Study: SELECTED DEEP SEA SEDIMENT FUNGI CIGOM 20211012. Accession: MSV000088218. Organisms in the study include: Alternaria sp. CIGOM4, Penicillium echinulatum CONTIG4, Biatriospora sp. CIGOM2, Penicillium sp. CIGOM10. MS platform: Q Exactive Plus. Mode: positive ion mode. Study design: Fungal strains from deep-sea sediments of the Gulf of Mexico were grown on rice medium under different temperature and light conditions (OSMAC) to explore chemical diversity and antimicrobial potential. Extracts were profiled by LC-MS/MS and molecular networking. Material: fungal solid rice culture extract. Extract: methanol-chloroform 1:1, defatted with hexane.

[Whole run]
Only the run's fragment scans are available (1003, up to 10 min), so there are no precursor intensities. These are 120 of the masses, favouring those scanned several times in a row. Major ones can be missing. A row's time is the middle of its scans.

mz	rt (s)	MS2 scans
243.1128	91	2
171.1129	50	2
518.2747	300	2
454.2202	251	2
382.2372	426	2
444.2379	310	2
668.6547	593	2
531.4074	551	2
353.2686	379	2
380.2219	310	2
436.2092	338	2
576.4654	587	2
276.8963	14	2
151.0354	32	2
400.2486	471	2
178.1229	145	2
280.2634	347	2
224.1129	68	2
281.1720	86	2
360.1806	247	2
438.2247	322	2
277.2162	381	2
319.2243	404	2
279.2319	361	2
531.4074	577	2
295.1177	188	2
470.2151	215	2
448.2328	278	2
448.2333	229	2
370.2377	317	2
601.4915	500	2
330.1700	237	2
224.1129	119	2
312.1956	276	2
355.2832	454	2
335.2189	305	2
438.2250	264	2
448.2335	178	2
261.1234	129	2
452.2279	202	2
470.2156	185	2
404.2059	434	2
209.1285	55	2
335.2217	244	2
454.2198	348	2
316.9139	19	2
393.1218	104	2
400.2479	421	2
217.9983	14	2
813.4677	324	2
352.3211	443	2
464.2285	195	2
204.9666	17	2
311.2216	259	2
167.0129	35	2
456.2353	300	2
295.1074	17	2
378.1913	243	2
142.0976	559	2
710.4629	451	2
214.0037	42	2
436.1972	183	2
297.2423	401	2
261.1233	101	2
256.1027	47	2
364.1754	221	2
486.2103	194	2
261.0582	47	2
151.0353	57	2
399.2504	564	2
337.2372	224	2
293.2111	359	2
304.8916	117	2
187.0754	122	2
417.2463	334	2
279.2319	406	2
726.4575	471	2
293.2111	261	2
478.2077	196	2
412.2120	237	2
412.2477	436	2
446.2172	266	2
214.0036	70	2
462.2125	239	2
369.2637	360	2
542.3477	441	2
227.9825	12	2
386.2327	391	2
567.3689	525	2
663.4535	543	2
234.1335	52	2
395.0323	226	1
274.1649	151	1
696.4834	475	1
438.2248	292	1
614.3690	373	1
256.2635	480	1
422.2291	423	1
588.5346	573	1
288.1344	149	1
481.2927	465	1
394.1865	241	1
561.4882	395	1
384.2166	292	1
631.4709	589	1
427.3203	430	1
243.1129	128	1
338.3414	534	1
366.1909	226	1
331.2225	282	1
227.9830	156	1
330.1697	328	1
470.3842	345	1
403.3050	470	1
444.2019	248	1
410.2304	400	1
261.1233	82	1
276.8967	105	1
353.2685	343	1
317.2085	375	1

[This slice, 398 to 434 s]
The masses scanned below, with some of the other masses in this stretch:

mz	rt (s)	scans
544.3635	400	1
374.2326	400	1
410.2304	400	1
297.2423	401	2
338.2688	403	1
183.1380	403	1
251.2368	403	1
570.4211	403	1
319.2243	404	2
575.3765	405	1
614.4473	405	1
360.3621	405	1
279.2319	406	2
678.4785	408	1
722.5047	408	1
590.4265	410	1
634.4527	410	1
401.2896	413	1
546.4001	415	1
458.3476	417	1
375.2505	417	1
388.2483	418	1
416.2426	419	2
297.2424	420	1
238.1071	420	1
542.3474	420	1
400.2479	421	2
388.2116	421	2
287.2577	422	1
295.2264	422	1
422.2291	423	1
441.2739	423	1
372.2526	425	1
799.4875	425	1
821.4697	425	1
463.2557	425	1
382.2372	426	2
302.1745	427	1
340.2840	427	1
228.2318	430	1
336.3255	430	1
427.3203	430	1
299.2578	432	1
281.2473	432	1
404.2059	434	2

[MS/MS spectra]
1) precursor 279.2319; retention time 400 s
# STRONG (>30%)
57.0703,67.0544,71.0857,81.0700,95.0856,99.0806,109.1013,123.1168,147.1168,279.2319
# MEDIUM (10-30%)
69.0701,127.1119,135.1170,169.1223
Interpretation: Composition C18H31O2+; not identified further.
Peak formulas, by exact mass:
- 279.2319 C18H31O2+ (precursor)
- 169.1223 C10H17O2+
- 147.1168 C11H15+
- 135.1170 C10H15+
- 127.1119 C8H15O+
- 123.1168 C9H15+
- 109.1013 C8H13+
- 99.0806 C6H11O+
- 95.0856 C7H11+
- 81.0700 C6H9+
- 71.0857 C5H11+
- 69.0701 C5H9+
- 67.0544 C5H7+
- 57.0703 C4H9+

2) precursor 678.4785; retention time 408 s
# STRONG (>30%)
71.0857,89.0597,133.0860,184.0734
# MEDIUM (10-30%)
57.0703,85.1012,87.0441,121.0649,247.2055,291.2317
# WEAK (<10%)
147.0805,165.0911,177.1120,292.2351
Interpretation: By mass alone: 133.0860 C6H13O3+, 121.0649 C8H9O+, 89.0597 C4H9O2+, 87.0441 C4H7O2+, 85.1012 C6H13+, 71.0857 C5H11+, 57.0703 C4H9+. No confident formula. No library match.

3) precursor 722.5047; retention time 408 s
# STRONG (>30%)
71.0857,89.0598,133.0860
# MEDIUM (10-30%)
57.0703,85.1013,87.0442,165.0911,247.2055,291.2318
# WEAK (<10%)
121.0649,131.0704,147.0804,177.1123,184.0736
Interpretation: Tentatively CCCCCCCCCc1ccc(OCCOCCOCCOCCOCCOCCOCCOCCOCCOCCOCCO)cc1 or a related isomer (C37H68O12, [M+NH4]+).
Possible structures for C37H68O12 [M+NH4]+ (probability):
- CCCCCCCCCc1ccc(OCCOCCOCCOCCOCCOCCOCCOCCOCCOCCOCCO)cc1: 0.37
- CCCCCCC(C)(C)c1ccc(OCCOCCOCCOCCOCCOCCOCCOCCOCCOCCOCCO)cc1: 0.11
- CCC(C)CCC(CC)c1ccc(OCCOCCOCCOCCOCCOCCOCCOCCOCCOCCOCCO)cc1: 0.06
- none of these: 0.46
Peak formulas, by exact mass:
- 291.2318 C19H31O2+
- 247.2055 C17H27O+
- 177.1123 C8H17O4+
- 165.0911 C10H13O2+
- 147.0804 C10H11O+
- 133.0860 C6H13O3+
- 131.0704 C6H11O3+
- 121.0649 C8H9O+
- 89.0598 C4H9O2+
- 87.0442 C4H7O2+
- 85.1013 C6H13+
- 71.0857 C5H11+
- 57.0703 C4H9+

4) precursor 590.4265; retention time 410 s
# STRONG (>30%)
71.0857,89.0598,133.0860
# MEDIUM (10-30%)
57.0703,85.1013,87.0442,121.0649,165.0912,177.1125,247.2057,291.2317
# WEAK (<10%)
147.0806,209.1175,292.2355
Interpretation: Likely formula C31H56O9 ([M+NH4]+, ion C31H60NO9+).
Possible structures for C31H56O9 [M+NH4]+ (probability):
- CCCCCCCCCc1ccc(OCCOCCOCCOCCOCCOCCOCCOCCO)cc1: 0.42
- CCCCCCC(C)(C)c1ccc(OCCOCCOCCOCCOCCOCCOCCOCCO)cc1: 0.07
- CCC(C)CCC(CC)c1ccc(OCCOCCOCCOCCOCCOCCOCCOCCO)cc1: 0.03
- none of these: 0.48
Peak formulas, by exact mass:
- 291.2317 C19H31O2+
- 247.2057 C17H27O+
- 209.1175 C12H17O3+
- 165.0912 C10H13O2+
- 147.0806 C10H11O+
- 121.0649 C8H9O+
- 87.0442 C4H7O2+
- 85.1013 C6H13+
- 71.0857 C5H11+
- 57.0703 C4H9+

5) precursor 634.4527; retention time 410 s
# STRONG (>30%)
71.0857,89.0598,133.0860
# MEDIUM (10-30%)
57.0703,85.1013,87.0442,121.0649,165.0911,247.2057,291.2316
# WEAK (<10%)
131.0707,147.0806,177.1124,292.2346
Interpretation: Neutral formula C33H60O10 ([M+NH4]+); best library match Nonoxynol-9, SMILES CCCCCCCCCc1ccc(OCCOCCOCCOCCOCCOCCOCCOCCOCCO)cc1.
Peak formulas, by exact mass:
- 291.2316 C19H31O2+ from *CCOCCOc1ccc(CCCCCCCCC)cc1
- 247.2057 C17H27O+ from *CCOc1ccc(CCCCCCCCC)cc1
- 177.1124 C8H17O4+ from *CCOCCOCCOCCO
- 165.0911 C10H13O2+
- 147.0806 C10H11O+
- 133.0860 C6H13O3+ from *CCOCCOCCO
- 131.0707 C6H11O3+
- 121.0649 C8H9O+
- 89.0598 C4H9O2+ from *CCOCCO
- 87.0442 C4H7O2+
- 85.1013 C6H13+ from *CCCCCC
- 71.0857 C5H11+ from *CCCCC
- 57.0703 C4H9+ from *CCCC

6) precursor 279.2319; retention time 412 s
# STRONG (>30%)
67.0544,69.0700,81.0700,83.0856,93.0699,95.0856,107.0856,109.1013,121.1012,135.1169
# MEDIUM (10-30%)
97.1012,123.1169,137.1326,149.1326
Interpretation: Composition C18H31O2+; not identified further.
Peak formulas, by exact mass:
- 149.1326 C11H17+
- 137.1326 C10H17+
- 135.1169 C10H15+
- 123.1169 C9H15+
- 121.1012 C9H13+
- 109.1013 C8H13+
- 107.0856 C8H11+
- 97.1012 C7H13+
- 95.0856 C7H11+
- 93.0699 C7H9+
- 83.0856 C6H11+
- 81.0700 C6H9+
- 69.0700 C5H9+
- 67.0544 C5H7+

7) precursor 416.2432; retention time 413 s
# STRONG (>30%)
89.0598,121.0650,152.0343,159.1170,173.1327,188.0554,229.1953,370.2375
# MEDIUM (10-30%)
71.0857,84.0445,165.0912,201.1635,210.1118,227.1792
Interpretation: Composition C24H34NO5+; not identified further.
Peak formulas, by exact mass:
- 370.2375 C23H32NO3+ (loss of CH2O2)
- 229.1953 C17H25+
- 227.1792 C17H23+
- 210.1118 C11H16NO3+
- 201.1635 C15H21+
- 188.0554 C7H10NO5+
- 173.1327 C13H17+
- 165.0912 C10H13O2+
- 152.0343 C7H6NO3+
- 121.0650 C8H9O+
- 84.0445 C4H6NO+
- 71.0857 C5H11+

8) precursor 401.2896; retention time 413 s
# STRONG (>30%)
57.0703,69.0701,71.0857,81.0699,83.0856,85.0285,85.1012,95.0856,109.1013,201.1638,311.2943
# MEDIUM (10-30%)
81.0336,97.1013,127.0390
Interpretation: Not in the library, but it fragments like Ascorbyl palmitate (CCCCCCCCCCCCCCCC(=O)OCC(O)C1OC(=O)C(O)=C1O) offset by -13.9793 = +H2 -O. Likely C22H40O6, observed as [M+H]+. The formula is firmer than the structure.
Peak formulas, by exact mass:
- 127.0390 C6H7O3+
- 109.1013 C8H13+
- 97.1013 C7H13+
- 95.0856 C7H11+
- 85.1012 C6H13+
- 85.0285 C4H5O2+
- 83.0856 C6H11+
- 81.0699 C6H9+
- 81.0336 C5H5O+
- 71.0857 C5H11+
- 69.0701 C5H9+
- 57.0703 C4H9+

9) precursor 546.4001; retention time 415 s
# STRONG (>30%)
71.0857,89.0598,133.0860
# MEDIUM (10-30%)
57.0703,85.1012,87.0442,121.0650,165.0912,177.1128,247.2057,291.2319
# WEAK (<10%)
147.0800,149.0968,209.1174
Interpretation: Likely formula C29H52O8 ([M+NH4]+, ion C29H56NO8+).
Possible structures for C29H52O8 [M+NH4]+ (probability):
- CCCCCCCCCc1ccc(OCCOCCOCCOCCOCCOCCOCCO)cc1: 0.49
- CCCCCCC(C)(C)c1ccc(OCCOCCOCCOCCOCCOCCOCCO)cc1: 0.06
- CCC(C)CCC(CC)c1ccc(OCCOCCOCCOCCOCCOCCOCCO)cc1: 0.05
- CC(C)CCCCCCc1ccc(OCCOCCOCCOCCOCCOCCOCCO)cc1: 0.03
- none of these: 0.37
Peak formulas, by exact mass:
- 291.2319 C19H31O2+
- 247.2057 C17H27O+
- 209.1174 C12H17O3+
- 165.0912 C10H13O2+
- 149.0968 C10H13O+
- 147.0800 C10H11O+
- 121.0650 C8H9O+
- 87.0442 C4H7O2+
- 85.1012 C6H13+
- 71.0857 C5H11+
- 57.0703 C4H9+

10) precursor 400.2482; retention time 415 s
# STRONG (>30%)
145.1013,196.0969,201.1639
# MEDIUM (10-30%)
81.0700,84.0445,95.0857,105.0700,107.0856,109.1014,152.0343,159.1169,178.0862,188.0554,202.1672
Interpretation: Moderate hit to Altersetin, CC=CC=CC1C=CC2CC(C)CCC2C1(C)C(O)=C1C(=O)C(C(C)O)N=C1O; C24H33NO4 as [M+H]+. The formula is firmer than the structure. Ambiguous: CC=CC=CC1C=CC2CC(C)CCC2C1(C)C(=O)c1c(O)[nH]c(C(C)O)c1O fits too.
Peak formulas, by exact mass:
- 201.1639 C15H21+
- 196.0969 C10H14NO3+
- 178.0862 C10H12NO2+
- 152.0343 C7H6NO3+
- 145.1013 C11H13+
- 109.1014 C8H13+
- 107.0856 C8H11+
- 105.0700 C8H9+
- 95.0857 C7H11+
- 84.0445 C4H6NO+
- 81.0700 C6H9+

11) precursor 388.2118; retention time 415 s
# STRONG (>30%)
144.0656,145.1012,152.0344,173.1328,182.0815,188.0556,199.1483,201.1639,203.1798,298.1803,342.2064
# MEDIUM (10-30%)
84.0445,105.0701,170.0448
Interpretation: Composition C22H30NO5+; not identified further.
Peak formulas, by exact mass:
- 342.2064 C21H28NO3+ (loss of CH2O2)
- 298.1803 C19H24NO2+ (loss of C3H6O3)
- 203.1798 C15H23+
- 201.1639 C15H21+
- 199.1483 C15H19+
- 188.0556 C7H10NO5+
- 182.0815 C9H12NO3+
- 173.1328 C13H17+
- 170.0448 C7H8NO4+
- 152.0344 C7H6NO3+
- 145.1012 C11H13+
- 144.0656 C6H10NO3+
- 105.0701 C8H9+
- 84.0445 C4H6NO+

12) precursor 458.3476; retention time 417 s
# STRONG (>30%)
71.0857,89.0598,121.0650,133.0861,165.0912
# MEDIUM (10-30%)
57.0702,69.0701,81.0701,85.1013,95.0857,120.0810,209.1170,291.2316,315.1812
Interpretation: Likely formula C25H44O6 ([M+NH4]+, ion C25H48NO6+).
Possible structures for C25H44O6 [M+NH4]+ (probability):
- CCCCCCC(C)(C)c1ccc(OCCOCCOCCOCCOCCO)cc1: 0.15
- CCCCCCCCCc1ccc(OCCOCCOCCOCCOCCO)cc1: 0.12
- none of these: 0.73
Peak formulas, by exact mass:
- 315.1812 C16H27O6+
- 209.1170 C12H17O3+
- 165.0912 C10H13O2+
- 121.0650 C8H9O+
- 95.0857 C7H11+
- 85.1013 C6H13+
- 81.0701 C6H9+
- 71.0857 C5H11+
- 69.0701 C5H9+
- 57.0702 C4H9+

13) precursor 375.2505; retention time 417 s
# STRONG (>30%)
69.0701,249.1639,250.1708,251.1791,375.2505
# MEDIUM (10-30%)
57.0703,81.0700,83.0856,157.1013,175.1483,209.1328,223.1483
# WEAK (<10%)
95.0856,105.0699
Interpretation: By mass alone: 157.1013 C12H13+, 105.0699 C8H9+, 95.0856 C7H11+, 83.0856 C6H11+, 81.0700 C6H9+, 69.0701 C5H9+, 57.0703 C4H9+. Ranked ion formulas (unconfirmed): C21H36NaO4+ 0.09. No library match.

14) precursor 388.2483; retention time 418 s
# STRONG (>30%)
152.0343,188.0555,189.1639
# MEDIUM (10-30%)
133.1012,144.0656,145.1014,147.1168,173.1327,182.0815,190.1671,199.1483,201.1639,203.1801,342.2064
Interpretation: Likely formula C23H33NO4 ([M+H]+, ion C23H34NO4+).
Peak formulas, by exact mass:
- 342.2064 C21H28NO3+ (loss of C2H6O)
- 203.1801 C15H23+
- 201.1639 C15H21+
- 199.1483 C15H19+
- 189.1639 C14H21+
- 182.0815 C9H12NO3+
- 173.1327 C13H17+
- 152.0343 C7H6NO3+
- 147.1168 C11H15+
- 145.1014 C11H13+
- 144.0656 C6H10NO3+
- 133.1012 C10H13+

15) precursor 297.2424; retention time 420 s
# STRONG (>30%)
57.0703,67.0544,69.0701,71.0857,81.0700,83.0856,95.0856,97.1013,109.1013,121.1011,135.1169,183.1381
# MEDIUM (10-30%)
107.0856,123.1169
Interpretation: Composition C18H33O3+; not identified further.
Peak formulas, by exact mass:
- 183.1381 C11H19O2+
- 135.1169 C10H15+
- 123.1169 C9H15+
- 121.1011 C9H13+
- 109.1013 C8H13+
- 107.0856 C8H11+
- 97.1013 C7H13+
- 95.0856 C7H11+
- 83.0856 C6H11+
- 81.0700 C6H9+
- 71.0857 C5H11+
- 69.0701 C5H9+
- 67.0544 C5H7+
- 57.0703 C4H9+

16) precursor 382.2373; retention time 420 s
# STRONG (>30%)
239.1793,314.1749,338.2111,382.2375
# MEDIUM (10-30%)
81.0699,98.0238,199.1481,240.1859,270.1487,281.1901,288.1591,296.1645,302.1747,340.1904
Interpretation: Composition C24H32NO3+; not identified further.
Peak formulas, by exact mass:
- 382.2375 C24H32NO3+ (precursor)
- 340.1904 C21H26NO3+ (loss of C3H6)
- 338.2111 C22H28NO2+ (loss of C2H4O)
- 314.1749 C19H24NO3+ (loss of C5H8)
- 302.1747 C18H24NO3+ (loss of C6H8)
- 296.1645 C19H22NO2+ (loss of C5H10O)
- 288.1591 C17H22NO3+ (loss of C7H10)
- 281.1901 C20H25O+
- 270.1487 C17H20NO2+
- 239.1793 C18H23+
- 199.1481 C15H19+
- 98.0238 C4H4NO2+
- 81.0699 C6H9+

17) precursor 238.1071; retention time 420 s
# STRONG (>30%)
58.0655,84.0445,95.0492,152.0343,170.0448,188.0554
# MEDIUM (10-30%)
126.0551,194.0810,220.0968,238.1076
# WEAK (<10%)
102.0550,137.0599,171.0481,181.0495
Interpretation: Likely formula C12H15NO4 ([M+H]+, ion C12H16NO4+).
Peak formulas, by exact mass:
- 238.1076 C12H16NO4+ (precursor)
- 220.0968 C12H14NO3+ (loss of H2O)
- 194.0810 C10H12NO3+ (loss of C2H4O)
- 181.0495 C9H9O4+ (loss of C3H7N)
- 170.0448 C7H8NO4+ (loss of C5H8)
- 152.0343 C7H6NO3+ (loss of C5H10O)
- 137.0599 C8H9O2+
- 126.0551 C6H8NO2+
- 102.0550 C4H8NO2+
- 95.0492 C6H7O+
- 84.0445 C4H6NO+
- 58.0655 C3H8N+

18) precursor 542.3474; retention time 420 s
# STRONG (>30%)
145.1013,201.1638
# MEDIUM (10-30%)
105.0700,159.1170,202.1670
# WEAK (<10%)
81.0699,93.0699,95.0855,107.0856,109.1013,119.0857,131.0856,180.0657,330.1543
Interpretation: Likely formula C32H44O6 ([M+NH4]+, ion C32H48NO6+).
Peak formulas, by exact mass:
- 201.1638 C15H21+
- 180.0657 C9H10NO3+
- 145.1013 C11H13+
- 131.0856 C10H11+
- 119.0857 C9H11+
- 109.1013 C8H13+
- 107.0856 C8H11+
- 105.0700 C8H9+
- 95.0855 C7H11+
- 93.0699 C7H9+
- 81.0699 C6H9+

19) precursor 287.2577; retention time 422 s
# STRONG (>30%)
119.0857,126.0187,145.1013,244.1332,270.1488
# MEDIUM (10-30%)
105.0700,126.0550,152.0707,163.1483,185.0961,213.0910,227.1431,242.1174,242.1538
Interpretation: Composition C17H35O3+; not identified further. This scan alone may not settle the call. Much of the strong signal is not assigned to this ion.

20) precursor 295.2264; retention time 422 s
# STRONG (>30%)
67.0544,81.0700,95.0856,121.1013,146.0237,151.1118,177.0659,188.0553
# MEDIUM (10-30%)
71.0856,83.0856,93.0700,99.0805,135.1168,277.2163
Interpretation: Composition C18H31O3+; not identified further.
Peak formulas, by exact mass:
- 277.2163 C18H29O2+ (loss of H2O)
- 151.1118 C10H15O+
- 135.1168 C10H15+
- 121.1013 C9H13+
- 99.0805 C6H11O+
- 95.0856 C7H11+
- 93.0700 C7H9+
- 83.0856 C6H11+
- 81.0700 C6H9+
- 71.0856 C5H11+
- 67.0544 C5H7+

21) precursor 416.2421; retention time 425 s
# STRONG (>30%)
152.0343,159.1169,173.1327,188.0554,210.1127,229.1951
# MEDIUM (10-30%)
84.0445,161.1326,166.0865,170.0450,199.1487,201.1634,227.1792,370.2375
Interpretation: Likely formula C24H33NO5 ([M+H]+, ion C24H34NO5+).
Peak formulas, by exact mass:
- 370.2375 C23H32NO3+ (loss of CH2O2)
- 229.1951 C17H25+
- 227.1792 C17H23+
- 210.1127 C11H16NO3+
- 201.1634 C15H21+
- 199.1487 C15H19+
- 188.0554 C7H10NO5+
- 173.1327 C13H17+
- 170.0450 C7H8NO4+
- 166.0865 C9H12NO2+
- 152.0343 C7H6NO3+
- 84.0445 C4H6NO+

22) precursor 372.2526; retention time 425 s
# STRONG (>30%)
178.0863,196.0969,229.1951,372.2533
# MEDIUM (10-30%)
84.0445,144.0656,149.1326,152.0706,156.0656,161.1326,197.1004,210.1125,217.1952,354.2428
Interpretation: Likely formula C23H33NO3 ([M+H]+, ion C23H34NO3+).
Peak formulas, by exact mass:
- 372.2533 C23H34NO3+ (precursor)
- 354.2428 C23H32NO2+ (loss of H2O)
- 229.1951 C17H25+
- 217.1952 C16H25+
- 210.1125 C11H16NO3+
- 196.0969 C10H14NO3+
- 178.0863 C10H12NO2+
- 156.0656 C7H10NO3+
- 152.0706 C8H10NO2+
- 149.1326 C11H17+
- 144.0656 C6H10NO3+
- 84.0445 C4H6NO+

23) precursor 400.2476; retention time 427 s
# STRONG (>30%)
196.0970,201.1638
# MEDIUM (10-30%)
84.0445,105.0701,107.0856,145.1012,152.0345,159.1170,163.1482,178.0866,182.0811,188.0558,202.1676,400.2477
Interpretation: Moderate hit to Altersetin, CC=CC=CC1C=CC2CC(C)CCC2C1(C)C(O)=C1C(=O)C(C(C)O)N=C1O; C24H33NO4 as [M+H]+. The formula is firmer than the structure. The isomer CC=CC=CC1C=CC2CC(C)CCC2C1(C)C(=O)c1c(O)[nH]c(C(C)O)c1O fits about as well.
Peak formulas, by exact mass:
- 400.2477 C24H34NO4+ (precursor)
- 201.1638 C15H21+
- 196.0970 C10H14NO3+
- 182.0811 C9H12NO3+
- 178.0866 C10H12NO2+
- 163.1482 C12H19+
- 152.0345 C7H6NO3+
- 145.1012 C11H13+
- 107.0856 C8H11+
- 105.0701 C8H9+
- 84.0445 C4H6NO+

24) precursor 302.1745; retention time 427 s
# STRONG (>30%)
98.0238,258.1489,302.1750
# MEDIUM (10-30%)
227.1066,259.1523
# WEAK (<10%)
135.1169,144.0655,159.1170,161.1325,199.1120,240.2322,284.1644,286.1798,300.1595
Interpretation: Likely formula C18H23NO3 ([M+H]+, ion C18H24NO3+).
Peak formulas, by exact mass:
- 302.1750 C18H24NO3+ (precursor)
- 284.1644 C18H22NO2+ (loss of H2O)
- 258.1489 C16H20NO2+ (loss of C2H4O)
- 227.1066 C15H15O2+ (loss of C3H9NO)
- 98.0238 C4H4NO2+

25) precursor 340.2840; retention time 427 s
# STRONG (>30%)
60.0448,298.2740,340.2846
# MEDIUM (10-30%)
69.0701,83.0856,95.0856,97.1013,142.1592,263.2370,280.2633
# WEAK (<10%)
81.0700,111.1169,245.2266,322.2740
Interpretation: Likely formula C20H37NO3 ([M+H]+, ion C20H38NO3+).
Peak formulas, by exact mass:
- 340.2846 C20H38NO3+ (precursor)
- 322.2740 C20H36NO2+ (loss of H2O)
- 298.2740 C18H36NO2+ (loss of C2H2O)
- 280.2633 C18H34NO+ (loss of C2H4O2)
- 263.2370 C18H31O+ (loss of C2H7NO2)
- 245.2266 C18H29+
- 142.1592 C9H20N+
- 111.1169 C8H15+
- 97.1013 C7H13+
- 95.0856 C7H11+
- 83.0856 C6H11+
- 81.0700 C6H9+
- 69.0701 C5H9+
- 60.0448 C2H6NO+

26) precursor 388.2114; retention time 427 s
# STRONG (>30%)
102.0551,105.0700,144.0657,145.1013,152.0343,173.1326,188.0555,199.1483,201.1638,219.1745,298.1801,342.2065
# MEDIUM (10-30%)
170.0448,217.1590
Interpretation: Composition C22H30NO5+; not identified further.
Peak formulas, by exact mass:
- 342.2065 C21H28NO3+ (loss of CH2O2)
- 298.1801 C19H24NO2+ (loss of C3H6O3)
- 219.1745 C15H23O+
- 217.1590 C15H21O+
- 201.1638 C15H21+
- 199.1483 C15H19+
- 188.0555 C7H10NO5+
- 173.1326 C13H17+
- 170.0448 C7H8NO4+
- 152.0343 C7H6NO3+
- 145.1013 C11H13+
- 144.0657 C6H10NO3+
- 105.0700 C8H9+
- 102.0551 C4H8NO2+

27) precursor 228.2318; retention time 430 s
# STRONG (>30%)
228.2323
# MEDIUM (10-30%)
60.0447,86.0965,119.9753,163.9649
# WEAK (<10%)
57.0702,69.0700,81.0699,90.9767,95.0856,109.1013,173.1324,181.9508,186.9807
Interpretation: Tentative composition C14H30NO+. The call may need more than this one scan.

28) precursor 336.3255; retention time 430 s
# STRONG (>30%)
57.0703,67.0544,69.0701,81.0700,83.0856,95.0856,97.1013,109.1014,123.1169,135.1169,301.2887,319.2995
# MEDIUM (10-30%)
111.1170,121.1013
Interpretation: Likely formula C22H41NO ([M+H]+, ion C22H42NO+).
Peak formulas, by exact mass:
- 319.2995 C22H39O+ (loss of NH3)
- 301.2887 C22H37+ (loss of H2O + NH3)
- 135.1169 C10H15+
- 123.1169 C9H15+
- 121.1013 C9H13+
- 111.1170 C8H15+
- 109.1014 C8H13+
- 97.1013 C7H13+
- 95.0856 C7H11+
- 83.0856 C6H11+
- 81.0700 C6H9+
- 69.0701 C5H9+
- 67.0544 C5H7+
- 57.0703 C4H9+

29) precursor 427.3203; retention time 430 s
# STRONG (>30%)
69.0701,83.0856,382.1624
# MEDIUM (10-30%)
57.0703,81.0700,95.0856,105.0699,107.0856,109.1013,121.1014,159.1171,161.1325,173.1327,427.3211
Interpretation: Composition C28H43O3+; not identified further.
Peak formulas, by exact mass:
- 427.3211 C28H43O3+ (precursor)
- 173.1327 C13H17+
- 121.1014 C9H13+
- 109.1013 C8H13+
- 107.0856 C8H11+
- 105.0699 C8H9+
- 95.0856 C7H11+
- 83.0856 C6H11+
- 81.0700 C6H9+
- 69.0701 C5H9+
- 57.0703 C4H9+

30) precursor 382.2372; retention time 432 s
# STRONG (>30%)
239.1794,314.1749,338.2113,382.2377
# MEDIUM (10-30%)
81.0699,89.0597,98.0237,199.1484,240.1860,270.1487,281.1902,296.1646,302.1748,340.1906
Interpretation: Composition C24H32NO3+; not identified further.
Peak formulas, by exact mass:
- 382.2377 C24H32NO3+ (precursor)
- 340.1906 C21H26NO3+ (loss of C3H6)
- 338.2113 C22H28NO2+ (loss of C2H4O)
- 314.1749 C19H24NO3+ (loss of C5H8)
- 302.1748 C18H24NO3+ (loss of C6H8)
- 296.1646 C19H22NO2+ (loss of C5H10O)
- 281.1902 C20H25O+
- 270.1487 C17H20NO2+
- 239.1794 C18H23+
- 199.1484 C15H19+
- 98.0237 C4H4NO2+
- 81.0699 C6H9+

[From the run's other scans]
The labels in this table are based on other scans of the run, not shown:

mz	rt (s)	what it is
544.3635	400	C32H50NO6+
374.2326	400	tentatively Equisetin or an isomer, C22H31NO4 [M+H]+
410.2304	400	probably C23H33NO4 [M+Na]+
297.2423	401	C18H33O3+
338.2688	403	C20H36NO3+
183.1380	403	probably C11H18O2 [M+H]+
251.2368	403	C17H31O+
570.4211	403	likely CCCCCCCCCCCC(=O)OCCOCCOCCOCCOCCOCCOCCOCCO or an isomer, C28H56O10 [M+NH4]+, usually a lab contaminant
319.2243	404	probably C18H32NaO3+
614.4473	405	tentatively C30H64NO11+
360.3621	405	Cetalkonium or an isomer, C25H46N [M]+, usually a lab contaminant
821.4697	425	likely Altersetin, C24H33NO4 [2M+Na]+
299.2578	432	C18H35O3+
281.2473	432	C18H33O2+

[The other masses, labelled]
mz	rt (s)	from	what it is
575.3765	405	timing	probably [M+Na]+ of the molecule that gives 570.4211 (likely CCCCCCCCCCCC(=O)OCCOCCOCCOCCOCCOCCOCCOCCO or an isomer), usually a lab contaminant
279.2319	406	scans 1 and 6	C18H31O2+
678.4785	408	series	likely an ethoxylated polymer, in a series 44.026 Da apart in neutral mass
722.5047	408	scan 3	tentatively CCCCCCCCCc1ccc(OCCOCCOCCOCCOCCOCCOCCOCCOCCOCCOCCO)cc1 or an isomer, C37H68O12 [M+NH4]+, usually a lab contaminant
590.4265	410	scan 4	probably C31H56O9 [M+NH4]+, in a PEG-type series, so probably a contaminant
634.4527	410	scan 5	putatively Nonoxynol-9, C33H60O10 [M+NH4]+, usually a lab contaminant
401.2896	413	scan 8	probably C22H40O6 [M+H]+
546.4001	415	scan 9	probably C29H52O8 [M+NH4]+, in a PEG-type series, so probably a contaminant
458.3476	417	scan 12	probably C25H44O6 [M+NH4]+
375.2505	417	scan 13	unknown
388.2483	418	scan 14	probably C23H33NO4 [M+H]+
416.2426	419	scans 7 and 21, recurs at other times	probably C24H33NO5 [M+H]+ (perhaps background, or a peak's tail)
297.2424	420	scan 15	C18H33O3+
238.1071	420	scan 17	probably C12H15NO4 [M+H]+
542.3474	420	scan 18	probably C32H44O6 [M+NH4]+
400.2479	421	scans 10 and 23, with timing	probably [M+H]+ of the molecule that gives 821.4697 (likely Altersetin)
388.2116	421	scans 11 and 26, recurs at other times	C22H30NO5+ (perhaps background, or a peak's tail)
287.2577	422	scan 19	probably C17H35O3+ (the spectrum may be mixed)
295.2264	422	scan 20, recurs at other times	C18H31O3+ (perhaps background, or a peak's tail)
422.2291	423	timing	probably [M+Na]+ of the molecule that gives 821.4697 (likely Altersetin)
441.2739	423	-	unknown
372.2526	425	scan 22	probably C23H33NO3 [M+H]+
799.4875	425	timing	probably [2M+H]+ of the molecule that gives 821.4697 (likely Altersetin)
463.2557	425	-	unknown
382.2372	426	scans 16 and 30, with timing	probably [M+H-H2O]+ of the molecule that gives 821.4697 (likely Altersetin)
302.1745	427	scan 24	probably C18H23NO3 [M+H]+
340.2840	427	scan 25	probably C20H37NO3 [M+H]+
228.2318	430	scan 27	tentatively C14H30NO+
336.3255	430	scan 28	probably C22H41NO [M+H]+
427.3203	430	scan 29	C28H43O3+
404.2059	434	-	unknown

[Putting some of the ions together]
- At 403 s, 2 masses probably come from one molecule, likely CCCCCCCCCCCC(=O)OCCOCCOCCOCCOCCOCCOCCOCCO or an isomer (C28H56O10), usually a lab contaminant: 570.4211 [M+NH4]+ and 575.3765 [M+Na]+.
- At 425 s, 5 masses probably come from one molecule, likely Altersetin (C24H33NO4): 821.4697 [2M+Na]+, 400.2479 [M+H]+, 422.2291 [M+Na]+, 382.2372 [M+H-H2O]+ and 799.4875 [2M+H]+.